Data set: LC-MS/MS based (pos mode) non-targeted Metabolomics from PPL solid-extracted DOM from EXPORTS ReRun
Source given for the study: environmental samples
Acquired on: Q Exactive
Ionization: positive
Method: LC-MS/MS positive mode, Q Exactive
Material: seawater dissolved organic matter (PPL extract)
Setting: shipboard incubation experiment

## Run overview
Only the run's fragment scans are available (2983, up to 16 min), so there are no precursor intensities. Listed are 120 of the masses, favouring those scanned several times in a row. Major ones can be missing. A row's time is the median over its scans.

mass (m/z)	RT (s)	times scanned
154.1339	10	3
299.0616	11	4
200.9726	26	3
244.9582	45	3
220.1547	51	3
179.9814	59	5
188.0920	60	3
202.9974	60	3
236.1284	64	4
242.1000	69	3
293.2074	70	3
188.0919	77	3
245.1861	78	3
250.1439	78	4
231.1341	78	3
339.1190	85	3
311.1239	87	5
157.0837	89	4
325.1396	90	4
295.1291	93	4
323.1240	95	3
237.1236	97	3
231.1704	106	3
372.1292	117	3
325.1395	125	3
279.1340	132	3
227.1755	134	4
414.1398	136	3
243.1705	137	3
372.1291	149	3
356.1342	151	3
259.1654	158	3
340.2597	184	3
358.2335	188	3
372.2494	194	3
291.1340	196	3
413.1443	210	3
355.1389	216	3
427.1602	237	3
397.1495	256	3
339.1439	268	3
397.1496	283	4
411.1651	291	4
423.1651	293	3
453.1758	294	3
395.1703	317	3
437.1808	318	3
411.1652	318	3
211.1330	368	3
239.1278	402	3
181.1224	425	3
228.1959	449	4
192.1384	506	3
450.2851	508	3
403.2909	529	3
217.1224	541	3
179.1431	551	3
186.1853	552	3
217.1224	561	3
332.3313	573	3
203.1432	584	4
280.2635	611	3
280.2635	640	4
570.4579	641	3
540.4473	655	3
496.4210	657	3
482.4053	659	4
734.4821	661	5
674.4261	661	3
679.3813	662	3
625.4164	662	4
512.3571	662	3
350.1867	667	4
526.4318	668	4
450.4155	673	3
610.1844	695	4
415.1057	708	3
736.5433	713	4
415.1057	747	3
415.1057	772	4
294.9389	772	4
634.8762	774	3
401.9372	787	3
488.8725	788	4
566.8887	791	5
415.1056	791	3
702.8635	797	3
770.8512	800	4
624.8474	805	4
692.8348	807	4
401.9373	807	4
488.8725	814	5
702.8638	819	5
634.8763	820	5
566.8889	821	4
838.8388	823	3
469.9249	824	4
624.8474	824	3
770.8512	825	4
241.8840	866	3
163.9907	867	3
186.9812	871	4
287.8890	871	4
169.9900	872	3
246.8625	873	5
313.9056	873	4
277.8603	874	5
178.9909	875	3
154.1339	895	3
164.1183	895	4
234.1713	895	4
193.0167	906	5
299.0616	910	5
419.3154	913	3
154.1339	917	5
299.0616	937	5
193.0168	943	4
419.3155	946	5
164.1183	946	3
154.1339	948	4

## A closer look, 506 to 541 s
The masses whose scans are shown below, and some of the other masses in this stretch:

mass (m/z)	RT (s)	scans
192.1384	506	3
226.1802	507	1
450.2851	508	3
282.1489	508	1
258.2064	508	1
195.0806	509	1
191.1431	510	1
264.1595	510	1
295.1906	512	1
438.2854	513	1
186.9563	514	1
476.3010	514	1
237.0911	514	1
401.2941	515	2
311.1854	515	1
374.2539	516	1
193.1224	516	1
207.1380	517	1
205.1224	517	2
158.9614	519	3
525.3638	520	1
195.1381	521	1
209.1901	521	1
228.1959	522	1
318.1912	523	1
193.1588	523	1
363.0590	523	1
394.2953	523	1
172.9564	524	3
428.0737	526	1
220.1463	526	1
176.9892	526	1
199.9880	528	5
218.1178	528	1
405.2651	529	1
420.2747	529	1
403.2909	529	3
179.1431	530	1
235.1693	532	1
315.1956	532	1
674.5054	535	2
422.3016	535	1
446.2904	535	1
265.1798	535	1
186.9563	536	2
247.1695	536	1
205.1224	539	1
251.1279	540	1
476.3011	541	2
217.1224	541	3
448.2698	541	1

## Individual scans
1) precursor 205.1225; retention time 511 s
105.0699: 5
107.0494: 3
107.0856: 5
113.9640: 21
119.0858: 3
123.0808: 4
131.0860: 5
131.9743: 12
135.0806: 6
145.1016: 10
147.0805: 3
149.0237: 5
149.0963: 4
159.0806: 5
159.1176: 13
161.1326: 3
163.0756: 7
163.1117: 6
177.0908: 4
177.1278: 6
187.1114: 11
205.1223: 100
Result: Ion formula C13H17O2+; adduct and structure open.
Peaks: 105.0699 C8H9+; 107.0494 C7H7O+; 107.0856 C8H11+; 119.0858 C9H11+; 123.0808 C8H11O+; 131.0860 C10H11+; 135.0806 C9H11O+; 145.1016 C11H13+; 147.0805 C10H11O+; 149.0963 C10H13O+; 159.0806 C11H11O+; 159.1176 C12H15+; 161.1326 C12H17+; 163.0756 C10H11O2+; 163.1117 C11H15O+; 177.0908 C11H13O2+; 177.1278 C12H17O+; 187.1114 C13H15O+; 205.1223 C13H17O2+ (precursor)

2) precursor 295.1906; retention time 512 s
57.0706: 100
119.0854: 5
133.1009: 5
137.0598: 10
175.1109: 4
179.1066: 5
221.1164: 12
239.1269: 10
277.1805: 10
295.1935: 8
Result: [M+H]+ of C17H26O4; a weak lead is CC(C)(C)C1=CC(O)(CCC(=O)O)C=C(C(C)(C)C)C1=O or something close to it.
Ranked candidates for C17H26O4 [M+H]+: 25% CC(C)(C)C1=CC(O)(CCC(=O)O)C=C(C(C)(C)C)C1=O; 75% none of these
Peaks: 57.0706 C4H9+; 119.0854 C9H11+; 133.1009 C10H13+; 137.0598 C8H9O2+; 179.1066 C11H15O2+; 277.1805 C17H25O3+; 295.1935 C17H27O4+ (precursor)

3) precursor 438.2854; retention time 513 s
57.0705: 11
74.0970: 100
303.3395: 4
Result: Ion formula probably C24H40NO6+. This scan alone may not settle the call.
Peaks: 57.0705 C4H9+; 74.0970 C4H12N+

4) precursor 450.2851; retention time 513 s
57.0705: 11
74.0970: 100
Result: Ion formula probably C25H40NO6+. This scan alone may not settle the call.
Peaks: 57.0705 C4H9+; 74.0970 C4H12N+

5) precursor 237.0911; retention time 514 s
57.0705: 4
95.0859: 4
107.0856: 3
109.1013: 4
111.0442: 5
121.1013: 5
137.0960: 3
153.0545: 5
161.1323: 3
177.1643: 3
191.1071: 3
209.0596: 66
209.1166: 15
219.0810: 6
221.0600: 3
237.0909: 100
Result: Ion formula C16H13O2+; adduct and structure open.
Peaks: 111.0442 C6H7O2+; 209.0596 C14H9O2+; 219.0810 C16H11O+; 221.0600 C15H9O2+; 237.0909 C16H13O2+ (precursor)

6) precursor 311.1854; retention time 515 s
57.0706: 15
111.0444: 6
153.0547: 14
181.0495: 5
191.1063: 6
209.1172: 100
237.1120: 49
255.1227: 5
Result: C17H27O5+; most likely C17H26O5 as [M+H]+. No structure assigned.
Peaks: 57.0706 C4H9+; 111.0444 C6H7O2+; 153.0547 C8H9O3+; 181.0495 C9H9O4+; 191.1063 C12H15O2+; 209.1172 C12H17O3+; 237.1120 C13H17O4+; 255.1227 C13H19O5+

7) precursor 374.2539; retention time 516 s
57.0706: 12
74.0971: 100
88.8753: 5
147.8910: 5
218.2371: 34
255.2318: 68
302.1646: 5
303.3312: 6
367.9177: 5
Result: Ion formula probably C19H36NO6+.
Peaks: 57.0706 C4H9+; 74.0971 C4H12N+; 255.2318 C16H31O2+

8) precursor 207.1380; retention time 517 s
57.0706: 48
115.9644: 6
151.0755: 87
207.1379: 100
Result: C13H19O2+; most likely C13H18O2 as [M+H]+. No structure assigned.
Peaks: 57.0706 C4H9+; 151.0755 C9H11O2+; 207.1379 C13H19O2+ (precursor)

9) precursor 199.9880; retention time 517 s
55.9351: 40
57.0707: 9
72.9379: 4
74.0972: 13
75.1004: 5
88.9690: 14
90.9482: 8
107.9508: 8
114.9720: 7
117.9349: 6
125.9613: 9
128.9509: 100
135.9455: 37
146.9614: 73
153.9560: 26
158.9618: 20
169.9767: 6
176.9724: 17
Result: Reads as inorganic or metal-containing ion.

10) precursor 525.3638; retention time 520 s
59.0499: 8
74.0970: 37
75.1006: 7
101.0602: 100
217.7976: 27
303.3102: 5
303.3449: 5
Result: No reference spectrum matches. No confident formula. Low-mass fragments fit 101.0602 C5H9O2+, 74.0970 C4H12N+.

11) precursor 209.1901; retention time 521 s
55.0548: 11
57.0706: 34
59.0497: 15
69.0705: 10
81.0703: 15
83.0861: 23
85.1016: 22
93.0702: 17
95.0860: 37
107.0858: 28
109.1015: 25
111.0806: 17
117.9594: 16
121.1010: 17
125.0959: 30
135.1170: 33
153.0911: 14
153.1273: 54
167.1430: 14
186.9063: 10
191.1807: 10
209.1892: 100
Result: Ion formula C14H25O+; adduct and structure open.
Peaks: 55.0548 C4H7+; 57.0706 C4H9+; 59.0497 C3H7O+; 69.0705 C5H9+; 81.0703 C6H9+; 83.0861 C6H11+; 85.1016 C6H13+; 93.0702 C7H9+; 95.0860 C7H11+; 107.0858 C8H11+; 109.1015 C8H13+; 111.0806 C7H11O+; 121.1010 C9H13+; 125.0959 C8H13O+; 135.1170 C10H15+; 153.1273 C10H17O+; 167.1430 C11H19O+; 191.1807 C14H23+; 209.1892 C14H25O+ (precursor)

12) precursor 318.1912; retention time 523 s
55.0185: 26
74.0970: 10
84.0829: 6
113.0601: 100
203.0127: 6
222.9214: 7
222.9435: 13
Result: Ion formula C15H28NO6+; adduct and structure open.
Peaks: 55.0185 C3H3O+; 74.0970 C4H12N+; 113.0601 C6H9O2+

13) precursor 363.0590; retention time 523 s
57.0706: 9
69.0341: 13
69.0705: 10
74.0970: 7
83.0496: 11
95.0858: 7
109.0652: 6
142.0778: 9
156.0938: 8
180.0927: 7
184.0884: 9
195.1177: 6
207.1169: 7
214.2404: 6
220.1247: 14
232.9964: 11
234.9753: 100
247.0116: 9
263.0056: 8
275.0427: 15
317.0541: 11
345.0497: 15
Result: C18H20BrO3+; most likely C18H19BrO3 as [M+H]+. No structure assigned.
Peaks: 57.0706 C4H9+; 69.0341 C4H5O+; 69.0705 C5H9+; 83.0496 C5H7O+; 95.0858 C7H11+; 109.0652 C7H9O+; 195.1177 C15H15+; 207.1169 C16H15+; 220.1247 C17H16+•; 232.9964 C12H10Br+; 234.9753 C11H8BrO+; 247.0116 C13H12Br+; 275.0427 C15H16Br+; 317.0541 C17H18BrO+; 345.0497 C18H18BrO2+

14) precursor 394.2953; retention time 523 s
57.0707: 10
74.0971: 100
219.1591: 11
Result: Ion formula C23H40NO4+; adduct and structure open.
Peaks: 57.0707 C4H9+; 74.0971 C4H12N+; 219.1591 C11H23O4+

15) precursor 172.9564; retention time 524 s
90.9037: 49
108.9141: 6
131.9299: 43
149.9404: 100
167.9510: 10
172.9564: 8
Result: Reads as inorganic or metal-containing ion.

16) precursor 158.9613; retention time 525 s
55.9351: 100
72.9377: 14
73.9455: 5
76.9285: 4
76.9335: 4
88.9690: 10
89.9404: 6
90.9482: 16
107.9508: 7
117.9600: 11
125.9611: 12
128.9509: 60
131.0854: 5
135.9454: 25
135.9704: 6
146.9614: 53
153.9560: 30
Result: Reads as salt cluster ion.

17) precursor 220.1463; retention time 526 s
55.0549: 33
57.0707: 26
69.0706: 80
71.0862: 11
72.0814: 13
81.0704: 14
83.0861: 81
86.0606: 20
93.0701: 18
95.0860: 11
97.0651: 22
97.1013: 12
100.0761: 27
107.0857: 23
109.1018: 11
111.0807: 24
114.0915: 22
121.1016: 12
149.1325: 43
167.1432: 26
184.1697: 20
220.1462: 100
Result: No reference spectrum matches. No confident formula. Precursor loses HCl to 184.1697. Low-mass fragments fit 167.1432 C11H19O+, 149.1325 C11H17+, 121.1016 C9H13+, 114.0915 C6H12NO+, 111.0807 C7H11O+, 109.1018 C8H13+, 107.0857 C8H11+, 100.0761 C5H10NO+, 97.1013 C7H13+, 97.0651 C6H9O+, 95.0860 C7H11+, 93.0701 C7H9+, 86.0606 C4H8NO+, 83.0861 C6H11+, 81.0704 C6H9+, 72.0814 C4H10N+.

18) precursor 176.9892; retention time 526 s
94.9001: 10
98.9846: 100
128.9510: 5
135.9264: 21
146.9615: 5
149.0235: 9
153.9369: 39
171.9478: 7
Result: Reads as inorganic or metal-containing ion.

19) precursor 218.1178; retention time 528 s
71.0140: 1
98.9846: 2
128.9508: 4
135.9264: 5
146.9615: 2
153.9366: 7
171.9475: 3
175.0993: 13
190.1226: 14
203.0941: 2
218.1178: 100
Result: Ion formula C13H16NO2+; adduct and structure open.
Ranked candidates for C13H15NO2 [M+H]+: 6% 7-methoxy-1,2,4-trimethylindole-3-carbaldehyde, COc1ccc(C)c2c(C=O)c(C)n(C)c12; 4% 5-methoxy-1,2,7-trimethylindole-3-carbaldehyde, COc1cc(C)c2c(c1)c(C=O)c(C)n2C; 90% none of these
Peaks: 175.0993 C11H13NO+•; 190.1226 C12H16NO+; 203.0941 C12H13NO2+•; 218.1178 C13H16NO2+ (precursor)

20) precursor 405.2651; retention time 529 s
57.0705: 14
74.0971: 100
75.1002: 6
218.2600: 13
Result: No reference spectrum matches. Ranked ion formulas (unconfirmed): C25H33N4O+ 0.28. Low-mass fragments fit 74.0971 C4H12N+.

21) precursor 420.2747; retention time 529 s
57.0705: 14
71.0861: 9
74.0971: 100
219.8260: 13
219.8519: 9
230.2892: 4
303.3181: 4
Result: Ion formula probably C24H38NO5+. This scan alone may not settle the call.
Peaks: 57.0705 C4H9+; 71.0861 C5H11+; 74.0971 C4H12N+

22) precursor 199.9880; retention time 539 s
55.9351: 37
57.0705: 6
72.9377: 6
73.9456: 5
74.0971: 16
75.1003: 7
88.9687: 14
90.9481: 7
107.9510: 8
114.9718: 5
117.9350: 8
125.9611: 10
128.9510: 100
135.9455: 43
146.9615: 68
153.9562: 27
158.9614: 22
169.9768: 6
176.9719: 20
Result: Reads as inorganic or metal-containing ion.

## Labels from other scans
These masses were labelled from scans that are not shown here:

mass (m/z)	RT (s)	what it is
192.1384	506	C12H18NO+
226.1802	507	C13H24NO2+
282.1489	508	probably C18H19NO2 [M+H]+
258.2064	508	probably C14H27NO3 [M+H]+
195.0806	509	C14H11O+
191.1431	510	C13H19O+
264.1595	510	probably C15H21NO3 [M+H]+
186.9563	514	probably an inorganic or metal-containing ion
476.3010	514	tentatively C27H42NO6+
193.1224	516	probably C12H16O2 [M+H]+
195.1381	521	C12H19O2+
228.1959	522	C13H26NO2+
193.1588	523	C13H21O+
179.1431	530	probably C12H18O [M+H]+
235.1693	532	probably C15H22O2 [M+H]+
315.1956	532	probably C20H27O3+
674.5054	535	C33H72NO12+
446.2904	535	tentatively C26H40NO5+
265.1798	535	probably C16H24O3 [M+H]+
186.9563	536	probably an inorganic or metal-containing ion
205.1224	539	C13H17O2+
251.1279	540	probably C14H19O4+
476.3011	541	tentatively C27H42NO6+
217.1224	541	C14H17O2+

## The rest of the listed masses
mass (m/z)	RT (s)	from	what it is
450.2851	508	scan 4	tentatively C25H40NO6+
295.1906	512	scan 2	tentatively CC(C)(C)C1=CC(O)(CCC(=O)O)C=C(C(C)(C)C)C1=O or an isomer, C17H26O4 [M+H]+, usually a lab contaminant
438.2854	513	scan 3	tentatively C24H40NO6+
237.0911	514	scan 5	C16H13O2+
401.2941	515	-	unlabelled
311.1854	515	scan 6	probably C17H26O5 [M+H]+
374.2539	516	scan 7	tentatively C19H36NO6+
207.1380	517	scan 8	probably C13H18O2 [M+H]+
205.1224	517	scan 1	C13H17O2+
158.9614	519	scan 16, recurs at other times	probably a salt cluster ion (perhaps background, or a peak's tail)
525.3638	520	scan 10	unlabelled
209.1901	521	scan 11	C14H25O+
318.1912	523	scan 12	C15H28NO6+
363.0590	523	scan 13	probably C18H19BrO3 [M+H]+
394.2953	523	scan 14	C23H40NO4+
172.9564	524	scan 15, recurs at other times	probably an inorganic or metal-containing ion (perhaps background, or a peak's tail)
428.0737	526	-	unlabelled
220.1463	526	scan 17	unlabelled
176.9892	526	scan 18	probably an inorganic or metal-containing ion
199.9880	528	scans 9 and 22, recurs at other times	probably an inorganic or metal-containing ion (perhaps background, or a peak's tail)
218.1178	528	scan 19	C13H16NO2+
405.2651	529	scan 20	unlabelled
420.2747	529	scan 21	tentatively C24H38NO5+
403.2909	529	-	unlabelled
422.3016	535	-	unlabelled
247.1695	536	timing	probably [M+H-H2O]+ of the molecule that gives 265.1798 (C16H24O3)
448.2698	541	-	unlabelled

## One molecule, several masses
- At 535 s, 2 masses probably come from one molecule, C16H24O3: 265.1798 [M+H]+ and 247.1695 [M+H-H2O]+.